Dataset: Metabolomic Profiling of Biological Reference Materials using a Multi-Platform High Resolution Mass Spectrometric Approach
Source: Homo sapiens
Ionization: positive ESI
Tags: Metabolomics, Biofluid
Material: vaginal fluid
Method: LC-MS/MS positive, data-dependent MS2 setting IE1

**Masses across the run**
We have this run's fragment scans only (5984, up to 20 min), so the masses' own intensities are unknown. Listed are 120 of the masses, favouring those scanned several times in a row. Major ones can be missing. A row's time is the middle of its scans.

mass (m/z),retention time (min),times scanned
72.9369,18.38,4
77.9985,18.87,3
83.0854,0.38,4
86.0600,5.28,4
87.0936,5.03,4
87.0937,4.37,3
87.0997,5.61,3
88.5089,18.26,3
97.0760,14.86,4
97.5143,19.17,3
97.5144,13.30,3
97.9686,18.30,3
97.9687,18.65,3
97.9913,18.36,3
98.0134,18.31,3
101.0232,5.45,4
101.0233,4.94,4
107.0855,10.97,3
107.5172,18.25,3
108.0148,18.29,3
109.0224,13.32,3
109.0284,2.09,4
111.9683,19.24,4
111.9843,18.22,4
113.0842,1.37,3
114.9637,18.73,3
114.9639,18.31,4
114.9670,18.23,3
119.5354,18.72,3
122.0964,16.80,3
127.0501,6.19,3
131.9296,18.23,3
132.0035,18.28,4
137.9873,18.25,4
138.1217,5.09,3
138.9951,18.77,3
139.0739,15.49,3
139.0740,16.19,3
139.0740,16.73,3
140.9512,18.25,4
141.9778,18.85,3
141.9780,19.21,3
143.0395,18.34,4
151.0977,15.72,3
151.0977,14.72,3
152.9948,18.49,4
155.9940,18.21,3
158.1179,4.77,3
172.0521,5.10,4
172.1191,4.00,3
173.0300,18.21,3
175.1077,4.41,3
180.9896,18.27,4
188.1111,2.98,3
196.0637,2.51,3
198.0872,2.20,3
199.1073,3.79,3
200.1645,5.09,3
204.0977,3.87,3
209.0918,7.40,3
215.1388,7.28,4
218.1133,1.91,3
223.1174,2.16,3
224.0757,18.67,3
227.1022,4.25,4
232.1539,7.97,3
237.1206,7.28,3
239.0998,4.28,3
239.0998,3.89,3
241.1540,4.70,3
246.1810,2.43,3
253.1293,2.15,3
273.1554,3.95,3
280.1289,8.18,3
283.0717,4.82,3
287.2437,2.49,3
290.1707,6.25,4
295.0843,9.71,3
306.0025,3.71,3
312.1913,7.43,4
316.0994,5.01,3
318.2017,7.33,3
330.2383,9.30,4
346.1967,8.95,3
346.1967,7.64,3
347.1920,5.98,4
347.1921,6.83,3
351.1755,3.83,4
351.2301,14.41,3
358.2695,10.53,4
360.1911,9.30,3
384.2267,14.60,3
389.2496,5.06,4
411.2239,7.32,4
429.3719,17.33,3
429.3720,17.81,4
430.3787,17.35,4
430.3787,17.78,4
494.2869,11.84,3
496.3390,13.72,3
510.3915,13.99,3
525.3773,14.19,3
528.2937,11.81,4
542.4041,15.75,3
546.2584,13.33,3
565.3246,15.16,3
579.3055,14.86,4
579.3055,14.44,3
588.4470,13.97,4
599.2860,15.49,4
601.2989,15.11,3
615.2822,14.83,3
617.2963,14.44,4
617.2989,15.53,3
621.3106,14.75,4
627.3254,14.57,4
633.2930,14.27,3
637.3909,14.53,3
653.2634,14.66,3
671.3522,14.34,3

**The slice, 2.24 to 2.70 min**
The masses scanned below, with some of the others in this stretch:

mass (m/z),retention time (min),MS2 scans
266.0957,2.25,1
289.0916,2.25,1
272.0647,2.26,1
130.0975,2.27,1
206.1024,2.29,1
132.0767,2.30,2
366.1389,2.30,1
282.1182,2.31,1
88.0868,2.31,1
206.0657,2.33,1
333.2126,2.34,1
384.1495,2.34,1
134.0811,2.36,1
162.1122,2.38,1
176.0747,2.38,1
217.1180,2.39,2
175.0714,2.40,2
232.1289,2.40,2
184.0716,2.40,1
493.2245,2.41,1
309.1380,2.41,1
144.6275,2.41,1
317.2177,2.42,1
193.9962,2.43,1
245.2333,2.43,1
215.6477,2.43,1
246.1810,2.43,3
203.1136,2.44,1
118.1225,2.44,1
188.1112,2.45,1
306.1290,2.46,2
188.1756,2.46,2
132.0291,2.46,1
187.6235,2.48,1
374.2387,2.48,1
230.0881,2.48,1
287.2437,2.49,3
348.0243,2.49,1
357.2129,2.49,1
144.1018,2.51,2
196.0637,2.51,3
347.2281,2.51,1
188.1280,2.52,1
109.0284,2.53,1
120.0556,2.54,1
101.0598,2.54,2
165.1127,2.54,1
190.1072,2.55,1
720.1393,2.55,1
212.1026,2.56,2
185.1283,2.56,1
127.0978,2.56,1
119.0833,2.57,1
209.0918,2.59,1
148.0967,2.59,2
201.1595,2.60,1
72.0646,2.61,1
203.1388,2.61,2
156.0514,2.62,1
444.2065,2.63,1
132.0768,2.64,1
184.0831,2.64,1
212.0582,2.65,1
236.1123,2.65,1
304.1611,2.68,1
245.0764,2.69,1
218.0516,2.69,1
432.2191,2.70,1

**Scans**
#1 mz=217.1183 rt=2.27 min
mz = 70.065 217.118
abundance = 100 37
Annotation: C9H17N2O4+; most likely C9H16N2O4 as [M+H]+. No structure assigned. Class: Carboxylic acids and derivatives.
Ranked candidates for C9H16N2O4 [M+H]+: prolylthreonine, CC(O)C(NC(=O)C1CCCN1)C(=O)O: 0.47; H-thr-pro-oh, CC(O)C(N)C(=O)N1CCCC1C(=O)O: 0.04; not listed: 0.49
Peak assignments: 70.065 C4H8N+ (C5H9NO4 lost); 217.118 C9H17N2O4+ (precursor)

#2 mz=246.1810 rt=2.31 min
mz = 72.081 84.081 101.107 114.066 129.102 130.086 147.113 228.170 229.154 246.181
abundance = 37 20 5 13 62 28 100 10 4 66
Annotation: Composition C11H24N3O3+; not identified further. Class: Carboxylic acids and derivatives.
Peak assignments: 72.081 C4H10N+ (C7H14N2O3 lost); 84.081 C5H10N+ (C6H14N2O3 lost); 101.107 C5H13N2+ (C6H11NO3 lost); 114.066 C4H8N3O+ (C7H16O2 lost); 129.102 C6H13N2O+ (C5H11NO2 lost); 130.086 C6H12NO2+ (C5H12N2O lost); 147.113 C6H15N2O2+ (C5H9NO lost); 228.170 C11H22N3O2+ (H2O lost); 229.154 C11H21N2O3+ (NH3 lost); 246.181 C11H24N3O3+ (precursor)

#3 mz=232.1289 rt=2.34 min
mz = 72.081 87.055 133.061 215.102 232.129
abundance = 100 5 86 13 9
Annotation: Composition C9H18N3O4+; not identified further. Class: Carboxylic acids and derivatives.
Peak assignments: 72.081 C4H10N+ (C5H8N2O4 lost); 87.055 C3H7N2O+ (C6H11NO3 lost); 133.061 C4H9N2O3+ (C5H9NO lost); 215.102 C9H15N2O4+ (NH3 lost); 232.129 C9H18N3O4+ (precursor)

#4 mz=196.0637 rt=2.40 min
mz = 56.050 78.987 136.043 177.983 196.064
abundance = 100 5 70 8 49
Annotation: C6H14NO4S+; most likely C6H13NO4S as [M+H]+. No structure assigned. Class: Carboxylic acids and derivatives.
Ranked candidates for C6H13NO4S [M+H]+: methyl 2-amino-4-methylsulfonylbutanoate, COC(=O)C(N)CCS(C)(=O)=O: 0.43; not listed: 0.57
Peak assignments: 56.050 C3H6N+ (C3H8O4S lost); 136.043 C4H10NO2S+ (C2H4O2 lost); 196.064 C6H14NO4S+ (precursor)

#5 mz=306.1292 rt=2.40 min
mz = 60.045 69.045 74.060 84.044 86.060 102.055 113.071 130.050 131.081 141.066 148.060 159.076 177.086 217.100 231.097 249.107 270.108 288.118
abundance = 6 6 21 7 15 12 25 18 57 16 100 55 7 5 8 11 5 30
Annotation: [M+H]+ of C11H19N3O7; a weak lead is Gly-Thr-Glu, CC(O)C(NC(=O)CN)C(=O)NC(CCC(=O)O)C(=O)O or something close to it.
Ranked candidates for C11H19N3O7 [M+H]+: Gly-Thr-Glu, CC(O)C(NC(=O)CN)C(=O)NC(CCC(=O)O)C(=O)O: 0.35; not listed: 0.65
Peak assignments: 60.045 C2H6NO+; 69.045 C3H5N2+; 74.060 C3H8NO+; 84.044 C4H6NO+; 86.060 C4H8NO+; 102.055 C4H8NO2+; 113.071 C5H9N2O+ (C6H11NO6 lost); 130.050 C5H8NO3+ (C6H12N2O4 lost); 131.081 C5H11N2O2+ (C6H9NO5 lost); 141.066 C6H9N2O2+ (C5H11NO5 lost); 148.060 C5H10NO4+ (C6H10N2O3 lost); 159.076 C6H11N2O3+ (C5H9NO4 lost); 177.086 C6H13N2O4+ (C5H7NO3 lost); 231.097 C9H15N2O5+ (C2H5NO2 lost); 249.107 C9H17N2O6+ (C2H3NO lost); 270.108 C11H16N3O5+ (2 H2O lost); 288.118 C11H18N3O6+ (H2O lost)

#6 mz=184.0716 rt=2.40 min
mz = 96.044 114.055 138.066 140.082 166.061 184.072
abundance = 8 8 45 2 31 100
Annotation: C7H10N3O3+; most likely C7H9N3O3 as [M+H]+. No structure assigned.
Peak assignments: 96.044 C5H6NO+ (C2H4N2O2 lost); 114.055 C5H8NO2+ (C2H2N2O lost); 138.066 C6H8N3O+ (CH2O2 lost); 140.082 C6H10N3O+ (CO2 lost); 166.061 C7H8N3O2+ (H2O lost); 184.072 C7H10N3O3+ (precursor)

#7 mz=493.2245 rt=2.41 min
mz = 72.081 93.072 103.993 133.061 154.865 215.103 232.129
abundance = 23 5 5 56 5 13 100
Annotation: Fragments with one fitting formula: 72.081 C4H10N+.

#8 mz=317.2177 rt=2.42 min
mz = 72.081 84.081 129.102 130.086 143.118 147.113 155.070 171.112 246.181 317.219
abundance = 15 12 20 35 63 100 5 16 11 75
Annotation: [M+H]+ of C14H28N4O4; a weak lead is alanylvalyllysine, CC(N)C(=O)NC(C(=O)NC(CCCCN)C(=O)O)C(C)C or something close to it. Class: Polypeptides.
Ranked candidates for C14H28N4O4 [M+H]+: alanylvalyllysine, CC(N)C(=O)NC(C(=O)NC(CCCCN)C(=O)O)C(C)C: 0.19; not listed: 0.81
Peak assignments: 72.081 C4H10N+; 84.081 C5H10N+; 129.102 C6H13N2O+ (C8H16N2O3 lost); 130.086 C6H12NO2+ (C8H17N3O2 lost); 143.118 C7H15N2O+ (C7H14N2O3 lost); 147.113 C6H15N2O2+ (C8H14N2O2 lost); 155.070 C8H11O3+ (C6H18N4O lost); 171.112 C8H15N2O2+ (C6H14N2O2 lost); 246.181 C11H24N3O3+ (C3H5NO lost); 317.219 C14H29N4O4+ (precursor)

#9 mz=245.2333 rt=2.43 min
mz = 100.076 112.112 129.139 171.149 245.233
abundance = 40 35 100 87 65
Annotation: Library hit: N1-acetylspermine; C12H28N4O; [M+H]+; CC(O)=NCCCNCCCCNCCCN. Belongs to Organic acids and derivatives / Carboxylic acids and derivatives.
Peak assignments: 100.076 C5H10NO+ from *CCCN=C(C)O; 112.112 C7H14N+ (C5H15N3O lost); 129.139 C7H17N2+ from *CCCCNCCCN; 171.149 C9H19N2O+ from *CCCCNCCCN=C(C)O; 245.233 C12H29N4O+ (precursor)

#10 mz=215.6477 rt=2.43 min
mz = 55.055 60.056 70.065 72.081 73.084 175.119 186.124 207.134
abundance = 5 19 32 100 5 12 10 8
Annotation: No annotation.

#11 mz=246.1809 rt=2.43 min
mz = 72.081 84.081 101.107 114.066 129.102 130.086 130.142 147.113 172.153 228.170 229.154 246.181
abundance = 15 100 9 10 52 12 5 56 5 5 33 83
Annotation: C11H24N3O3+; most likely C11H23N3O3 as [M+H]+. No structure assigned. Class: Carboxylic acids and derivatives.
Peak assignments: 72.081 C4H10N+ (C7H14N2O3 lost); 84.081 C5H10N+ (C6H14N2O3 lost); 101.107 C5H13N2+ (C6H11NO3 lost); 114.066 C4H8N3O+ (C7H16O2 lost); 129.102 C6H13N2O+ (C5H11NO2 lost); 130.086 C6H12NO2+ (C5H12N2O lost); 147.113 C6H15N2O2+ (C5H9NO lost); 228.170 C11H22N3O2+ (H2O lost); 229.154 C11H21N2O3+ (NH3 lost); 246.181 C11H24N3O3+ (precursor)

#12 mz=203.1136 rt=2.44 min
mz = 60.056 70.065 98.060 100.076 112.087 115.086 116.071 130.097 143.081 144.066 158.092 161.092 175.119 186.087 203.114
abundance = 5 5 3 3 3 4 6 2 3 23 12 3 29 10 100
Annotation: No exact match. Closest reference: C4:0 N-Acyl Arginine, CCCC(=O)NC(CCCN=C(N)N)C(=O)O ([M+H]+ 245.1608), shifted by -42.0470 (-C3H6). (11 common, 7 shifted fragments) Likely C7H14N4O3, observed as [M+H]+. The scaffold is a hypothesis.
Peak assignments: 70.065 C4H8N+ (C3H7N3O3 lost); 98.060 C5H8NO+ (C2H7N3O2 lost); 100.076 C5H10NO+ (C2H5N3O2 lost); 112.087 C5H10N3+ (C2H5NO3 lost); 115.086 C5H11N2O+ (C2H4N2O2 lost); 116.071 C5H10NO2+ (C2H5N3O lost); 130.097 C5H12N3O+ (C2H3NO2 lost); 143.081 C6H11N2O2+ (CH4N2O lost); 144.066 C6H10NO3+ (CH5N3 lost); 158.092 C6H12N3O2+ (CH3NO lost); 161.092 C6H13N2O3+ (CH2N2 lost); 175.119 C6H15N4O2+ (CO lost); 186.087 C7H12N3O3+ (NH3 lost); 203.114 C7H15N4O3+ (precursor)

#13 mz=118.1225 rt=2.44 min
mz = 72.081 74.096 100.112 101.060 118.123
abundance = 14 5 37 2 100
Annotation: C6H16NO+; most likely C6H15NO as [M+H]+. No structure assigned.
Ranked candidates for C6H15NO [M+H]+: N,N-Diethylethanolamine, CCN(CC)CCO: 0.36; 3-(ethylamino)butan-2-ol, CCNC(C)C(C)O: 0.07; not listed: 0.57
Peak assignments: 72.081 C4H10N+ (C2H6O lost); 74.096 C4H12N+ (C2H4O lost); 100.112 C6H14N+ (H2O lost); 118.123 C6H16NO+ (precursor)

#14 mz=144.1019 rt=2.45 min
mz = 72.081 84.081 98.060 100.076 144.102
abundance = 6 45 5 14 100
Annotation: Composition C7H14NO2+; not identified further.
Peak assignments: 72.081 C4H10N+ (C3H4O2 lost); 84.081 C5H10N+ (C2H4O2 lost); 98.060 C5H8NO+ (C2H6O lost); 100.076 C5H10NO+ (C2H4O lost); 144.102 C7H14NO2+ (precursor)

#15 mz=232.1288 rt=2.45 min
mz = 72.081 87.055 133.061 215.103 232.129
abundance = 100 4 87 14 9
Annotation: Composition C9H18N3O4+; not identified further. Class: Carboxylic acids and derivatives.
Peak assignments: 72.081 C4H10N+ (C5H8N2O4 lost); 87.055 C3H7N2O+ (C6H11NO3 lost); 133.061 C4H9N2O3+ (C5H9NO lost); 215.103 C9H15N2O4+ (NH3 lost); 232.129 C9H18N3O4+ (precursor)

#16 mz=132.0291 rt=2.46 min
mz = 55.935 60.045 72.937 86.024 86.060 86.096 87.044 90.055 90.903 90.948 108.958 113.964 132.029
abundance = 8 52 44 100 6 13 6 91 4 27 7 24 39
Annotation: Composition C4H6NO4+; not identified further.

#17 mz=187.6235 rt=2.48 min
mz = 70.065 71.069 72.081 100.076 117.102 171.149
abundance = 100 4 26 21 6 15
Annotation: No confident match or formula.

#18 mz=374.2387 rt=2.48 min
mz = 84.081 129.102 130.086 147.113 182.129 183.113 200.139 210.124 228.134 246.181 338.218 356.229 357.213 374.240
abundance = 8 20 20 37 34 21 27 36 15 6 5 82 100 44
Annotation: [M+H]+ of C16H31N5O5; a weak lead is Gln-Val-Lys, CC(C)C(NC(=O)C(N)CCC(N)=O)C(=O)NC(CCCCN)C(=O)O or something close to it. Class: Polypeptides.
Peak assignments: 84.081 C5H10N+; 129.102 C6H13N2O+; 130.086 C6H12NO2+; 147.113 C6H15N2O2+; 182.129 C9H16N3O+ (C7H16N2O4 lost); 183.113 C9H15N2O2+ (C7H17N3O3 lost); 200.139 C9H18N3O2+ (C7H14N2O3 lost); 210.124 C10H16N3O2+ (C6H16N2O3 lost); 228.134 C10H18N3O3+ (C6H14N2O2 lost); 246.181 C11H24N3O3+ (C5H8N2O2 lost); 338.218 C16H28N5O3+ (2 H2O lost); 356.229 C16H30N5O4+ (H2O lost); 357.213 C16H29N4O5+ (NH3 lost); 374.240 C16H32N5O5+ (precursor)

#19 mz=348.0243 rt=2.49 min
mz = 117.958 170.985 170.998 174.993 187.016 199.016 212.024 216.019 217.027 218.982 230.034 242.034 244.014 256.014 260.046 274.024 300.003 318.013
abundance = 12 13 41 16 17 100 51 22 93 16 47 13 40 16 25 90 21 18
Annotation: Losses from the precursor: CH2O to 318.013, C2H2O3 to 274.024, C5H7NO3 to 218.982.

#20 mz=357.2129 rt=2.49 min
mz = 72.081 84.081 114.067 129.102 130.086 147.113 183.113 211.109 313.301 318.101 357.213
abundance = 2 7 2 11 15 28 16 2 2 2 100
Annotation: Appears at about the same time as scan 18, and the two masses fit one molecule, C16H31N5O5, as [M+H]+ there and [M+H-NH3]+ here. So this ion is probably C16H29N4O5+.
Peak assignments: 72.081 C4H10N+; 84.081 C5H10N+; 114.067 C4H8N3O+; 129.102 C6H13N2O+; 130.086 C6H12NO2+; 147.113 C6H15N2O2+; 183.113 C9H15N2O2+ (C7H14N2O3 lost); 357.213 C16H29N4O5+ (precursor)

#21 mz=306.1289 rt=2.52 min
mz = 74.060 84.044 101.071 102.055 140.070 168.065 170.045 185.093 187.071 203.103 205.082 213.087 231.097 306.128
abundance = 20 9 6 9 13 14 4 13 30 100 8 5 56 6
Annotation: C11H20N3O7+; most likely C11H19N3O7 as [M+H]+. No structure assigned.
Ranked candidates for C11H19N3O7 [M+H]+: Thr-Glu-Gly, CC(O)C(N)C(=O)NC(CCC(=O)O)C(=O)NCC(=O)O: 0.40; not listed: 0.60
Peak assignments: 74.060 C3H8NO+; 84.044 C4H6NO+; 101.071 C4H9N2O+; 102.055 C4H8NO2+; 140.070 C7H10NO2+ (C4H10N2O5 lost); 168.065 C8H10NO3+ (C3H10N2O4 lost); 170.045 C7H8NO4+ (C4H12N2O3 lost); 185.093 C8H13N2O3+ (C3H7NO4 lost); 187.071 C7H11N2O4+ (C4H9NO3 lost); 203.103 C8H15N2O4+ (C3H5NO3 lost); 205.082 C7H13N2O5+ (C4H7NO2 lost); 213.087 C9H13N2O4+ (C2H7NO3 lost); 231.097 C9H15N2O5+ (C2H5NO2 lost); 306.128 C11H20N3O7+ (precursor)

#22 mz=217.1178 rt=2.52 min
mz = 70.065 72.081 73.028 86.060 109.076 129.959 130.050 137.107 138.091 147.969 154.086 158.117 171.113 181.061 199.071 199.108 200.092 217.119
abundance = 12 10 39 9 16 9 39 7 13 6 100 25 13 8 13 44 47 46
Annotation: C9H17N2O4+; most likely C9H16N2O4 as [M+H]+. No structure assigned. Class: Carboxylic acids and derivatives.
Peak assignments: 70.065 C4H8N+ (C5H9NO4 lost); 72.081 C4H10N+ (C5H7NO4 lost); 73.028 C3H5O2+ (C6H12N2O2 lost); 86.060 C4H8NO+ (C5H9NO3 lost); 109.076 C6H9N2+ (C3H8O4 lost); 130.050 C5H8NO3+ (C4H9NO lost); 137.107 C8H13N2+ (CH4O4 lost); 138.091 C8H12NO+ (CH5NO3 lost); 154.086 C8H12NO2+ (CH5NO2 lost); 158.117 C8H16NO2+ (CHNO2 lost); 171.113 C8H15N2O2+ (CH2O2 lost); 199.108 C9H15N2O3+ (H2O lost); 200.092 C9H14NO4+ (NH3 lost); 217.119 C9H17N2O4+ (precursor)

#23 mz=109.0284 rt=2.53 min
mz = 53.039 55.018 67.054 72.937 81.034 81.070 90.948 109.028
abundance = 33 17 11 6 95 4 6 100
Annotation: Composition C6H5O2+; not identified further.
Ranked candidates: 1,4-benzoquinone, O=C1C=CC(=O)C=C1 as [M+H]+: 0.27; 5-Hydroxymethyl-2-furancarboxaldehyde, O=Cc1ccc(CO)o1 as [M+H-H2O]+: 0.10; 1,2-Benzoquinone, O=C1C=CC=CC1=O as [M+H]+: 0.06; not listed: 0.57
Peak assignments: 53.039 C4H5+ (C2O2 lost); 55.018 C3H3O+ (C3H2O lost); 81.034 C5H5O+ (CO lost); 109.028 C6H5O2+ (precursor)

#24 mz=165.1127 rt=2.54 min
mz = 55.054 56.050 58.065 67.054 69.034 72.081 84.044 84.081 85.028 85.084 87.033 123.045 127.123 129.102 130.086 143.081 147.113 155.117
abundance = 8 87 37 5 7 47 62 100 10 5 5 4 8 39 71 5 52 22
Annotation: Fragments with one fitting formula: 84.081 C5H10N+, 72.081 C4H10N+, 58.065 C3H8N+, 56.050 C3H6N+. Commonly read as 84.081 (lysine or pipecolate immonium), though other structures fit.

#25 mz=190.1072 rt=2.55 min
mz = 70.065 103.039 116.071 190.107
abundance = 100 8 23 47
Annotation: Composition C8H16NO4+; not identified further. Class: Carboxylic acids and derivatives.
Peak assignments: 70.065 C4H8N+ (C4H8O4 lost); 103.039 C4H7O3+ (C4H9NO lost); 116.071 C5H10NO2+ (C3H6O2 lost); 190.107 C8H16NO4+ (precursor)

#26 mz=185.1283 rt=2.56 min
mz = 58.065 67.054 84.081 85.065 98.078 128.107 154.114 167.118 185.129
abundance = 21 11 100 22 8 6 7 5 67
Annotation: Composition C9H17N2O2+; not identified further.
Peak assignments: 58.065 C3H8N+ (C6H9NO2 lost); 67.054 C5H7+ (C4H10N2O2 lost); 84.081 C5H10N+ (C4H7NO2 lost); 85.065 C5H9O+ (C4H8N2O lost); 128.107 C7H14NO+ (C2H3NO lost); 167.118 C9H15N2O+ (H2O lost); 185.129 C9H17N2O2+ (precursor)

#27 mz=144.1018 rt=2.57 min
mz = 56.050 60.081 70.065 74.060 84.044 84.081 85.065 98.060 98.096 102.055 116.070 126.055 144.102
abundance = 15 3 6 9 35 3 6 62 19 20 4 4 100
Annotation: Composition C7H14NO2+; not identified further.
Peak assignments: 56.050 C3H6N+ (C4H8O2 lost); 60.081 C3H10N+ (C4H4O2 lost); 70.065 C4H8N+ (C3H6O2 lost); 74.060 C3H8NO+ (C4H6O lost); 84.044 C4H6NO+ (C3H8O lost); 84.081 C5H10N+ (C2H4O2 lost); 85.065 C5H9O+ (C2H5NO lost); 98.060 C5H8NO+ (C2H6O lost); 98.096 C6H12N+ (CH2O2 lost); 102.055 C4H8NO2+ (C3H6 lost); 116.070 C5H10NO2+ (C2H4 lost); 144.102 C7H14NO2+ (precursor)

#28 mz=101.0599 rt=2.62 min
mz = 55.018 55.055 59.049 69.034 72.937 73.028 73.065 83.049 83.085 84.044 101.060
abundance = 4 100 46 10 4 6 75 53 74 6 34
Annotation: C5H9O2+; most likely C5H8O2 as [M+H]+. No structure assigned.
Ranked candidates for C5H8O2 [M+H]+: Methyl methacrylate, C=C(C)C(=O)OC: 0.26; Tiglic acid, CC=C(C)C(=O)O: 0.05; not listed: 0.69
Peak assignments: 55.018 C3H3O+ (C2H6O lost); 55.055 C4H7+ (CH2O2 lost); 59.049 C3H7O+ (C2H2O lost); 69.034 C4H5O+ (CH4O lost); 73.028 C3H5O2+ (C2H4 lost); 73.065 C4H9O+ (CO lost); 83.049 C5H7O+ (H2O lost); 101.060 C5H9O2+ (precursor)

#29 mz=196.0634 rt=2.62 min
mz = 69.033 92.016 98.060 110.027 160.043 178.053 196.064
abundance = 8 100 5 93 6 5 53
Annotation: C6H14NO4S+; most likely C6H13NO4S as [M+H]+. No structure assigned.
Ranked candidates for C6H13NO4S [M+H]+: CC(CC(=O)O)S(=O)(=O)CCN (in silico): 0.14; not listed: 0.86
Peak assignments: 69.033 C4H5O+; 92.016 C2H6NOS+ (C4H8O3 lost); 98.060 C5H8NO+; 110.027 C2H8NO2S+ (C4H6O2 lost); 160.043 C6H10NO2S+ (2 H2O lost); 178.053 C6H12NO3S+ (H2O lost); 196.064 C6H14NO4S+ (precursor)

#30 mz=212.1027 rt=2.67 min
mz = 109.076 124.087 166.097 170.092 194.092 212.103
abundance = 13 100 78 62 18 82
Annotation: Formula C9H13N3O3, ion [M+H]+. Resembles N-Acetyl-3-methylhistidine (CC(=O)NC(Cc1cncn1C)C(=O)O) but not peak for peak; possibly an isomer. Belongs to Carboxylic acids and derivatives.
Peak assignments: 109.076 C6H9N2+ (C3H5NO3 lost); 124.087 C6H10N3+ (C3H4O3 lost); 166.097 C8H12N3O+ (CH2O2 lost); 170.092 C7H12N3O2+ (C2H2O lost); 194.092 C9H12N3O2+ (H2O lost); 212.103 C9H14N3O3+ (precursor)

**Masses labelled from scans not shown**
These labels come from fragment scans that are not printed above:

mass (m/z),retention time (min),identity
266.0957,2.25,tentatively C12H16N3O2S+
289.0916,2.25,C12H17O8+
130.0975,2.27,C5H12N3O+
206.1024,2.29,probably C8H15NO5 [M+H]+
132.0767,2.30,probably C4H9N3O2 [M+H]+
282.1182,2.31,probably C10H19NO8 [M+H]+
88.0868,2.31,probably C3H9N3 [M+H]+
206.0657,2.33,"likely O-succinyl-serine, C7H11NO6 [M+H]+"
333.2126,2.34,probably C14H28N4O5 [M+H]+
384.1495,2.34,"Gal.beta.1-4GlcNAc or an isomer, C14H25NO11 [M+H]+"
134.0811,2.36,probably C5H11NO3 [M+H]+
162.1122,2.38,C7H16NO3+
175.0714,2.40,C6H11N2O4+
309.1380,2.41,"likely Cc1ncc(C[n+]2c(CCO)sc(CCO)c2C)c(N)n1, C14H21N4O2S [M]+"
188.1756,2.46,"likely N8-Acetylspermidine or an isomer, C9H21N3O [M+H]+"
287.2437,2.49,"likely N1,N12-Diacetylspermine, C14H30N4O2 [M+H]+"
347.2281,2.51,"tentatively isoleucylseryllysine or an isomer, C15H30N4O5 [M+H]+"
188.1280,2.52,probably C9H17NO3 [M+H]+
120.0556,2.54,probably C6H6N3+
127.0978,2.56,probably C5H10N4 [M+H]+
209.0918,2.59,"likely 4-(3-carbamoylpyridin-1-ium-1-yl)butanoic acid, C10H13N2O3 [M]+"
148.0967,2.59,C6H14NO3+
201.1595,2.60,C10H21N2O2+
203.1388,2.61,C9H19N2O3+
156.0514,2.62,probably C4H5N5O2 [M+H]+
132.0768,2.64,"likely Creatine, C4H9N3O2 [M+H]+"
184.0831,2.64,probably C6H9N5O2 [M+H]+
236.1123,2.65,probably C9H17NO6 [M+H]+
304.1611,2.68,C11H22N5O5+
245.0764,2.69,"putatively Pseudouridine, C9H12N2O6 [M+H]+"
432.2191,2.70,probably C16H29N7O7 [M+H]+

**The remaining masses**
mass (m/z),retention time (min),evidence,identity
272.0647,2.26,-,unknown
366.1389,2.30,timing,probably [M+H-H2O]+ of the molecule that gives 384.1495 (Gal.beta.1-4GlcNAc or an isomer)
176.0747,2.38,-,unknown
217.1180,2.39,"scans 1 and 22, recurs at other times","probably C9H16N2O4 [M+H]+ (perhaps background, or a peak's tail)"
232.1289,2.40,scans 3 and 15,C9H18N3O4+
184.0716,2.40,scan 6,probably C7H9N3O3 [M+H]+
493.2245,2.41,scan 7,unknown
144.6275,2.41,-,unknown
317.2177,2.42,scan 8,"tentatively alanylvalyllysine or an isomer, C14H28N4O4 [M+H]+"
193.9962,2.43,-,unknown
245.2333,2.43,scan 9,"putatively N1-acetylspermine, C12H28N4O [M+H]+"
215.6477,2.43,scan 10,unknown
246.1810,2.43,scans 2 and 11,probably C11H23N3O3 [M+H]+
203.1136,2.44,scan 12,probably C7H14N4O3 [M+H]+
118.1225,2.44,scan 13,probably C6H15NO [M+H]+
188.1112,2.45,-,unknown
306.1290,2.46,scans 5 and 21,"tentatively Gly-Thr-Glu or an isomer, C11H19N3O7 [M+H]+"
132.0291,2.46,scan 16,probably C4H6NO4+
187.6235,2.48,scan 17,unknown
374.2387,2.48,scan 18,"tentatively Gln-Val-Lys or an isomer, C16H31N5O5 [M+H]+"
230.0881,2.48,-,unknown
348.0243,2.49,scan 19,unknown
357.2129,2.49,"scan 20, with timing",probably [M+H-NH3]+ of the molecule that gives 374.2387 (tentatively Gln-Val-Lys or an isomer)
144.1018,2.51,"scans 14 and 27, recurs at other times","C7H14NO2+ (perhaps background, or a peak's tail)"
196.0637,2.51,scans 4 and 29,probably C6H13NO4S [M+H]+
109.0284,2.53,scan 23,C6H5O2+
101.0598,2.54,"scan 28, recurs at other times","probably C5H8O2 [M+H]+ (perhaps background, or a peak's tail)"
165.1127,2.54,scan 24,unknown
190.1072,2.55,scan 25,C8H16NO4+
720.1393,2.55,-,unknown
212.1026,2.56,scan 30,"tentatively N-Acetyl-3-methylhistidine or an isomer, C9H13N3O3 [M+H]+"
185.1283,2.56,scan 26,C9H17N2O2+
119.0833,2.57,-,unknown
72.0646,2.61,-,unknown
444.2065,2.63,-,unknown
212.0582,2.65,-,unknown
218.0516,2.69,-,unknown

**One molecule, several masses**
- At 2.34 min, 2 masses probably come from one molecule, Gal.beta.1-4GlcNAc or an isomer (C14H25NO11): 384.1495 [M+H]+ and 366.1389 [M+H-H2O]+.
- At 2.48 min, 2 masses probably come from one molecule, tentatively Gln-Val-Lys or an isomer (C16H31N5O5): 374.2387 [M+H]+ and 357.2129 [M+H-NH3]+.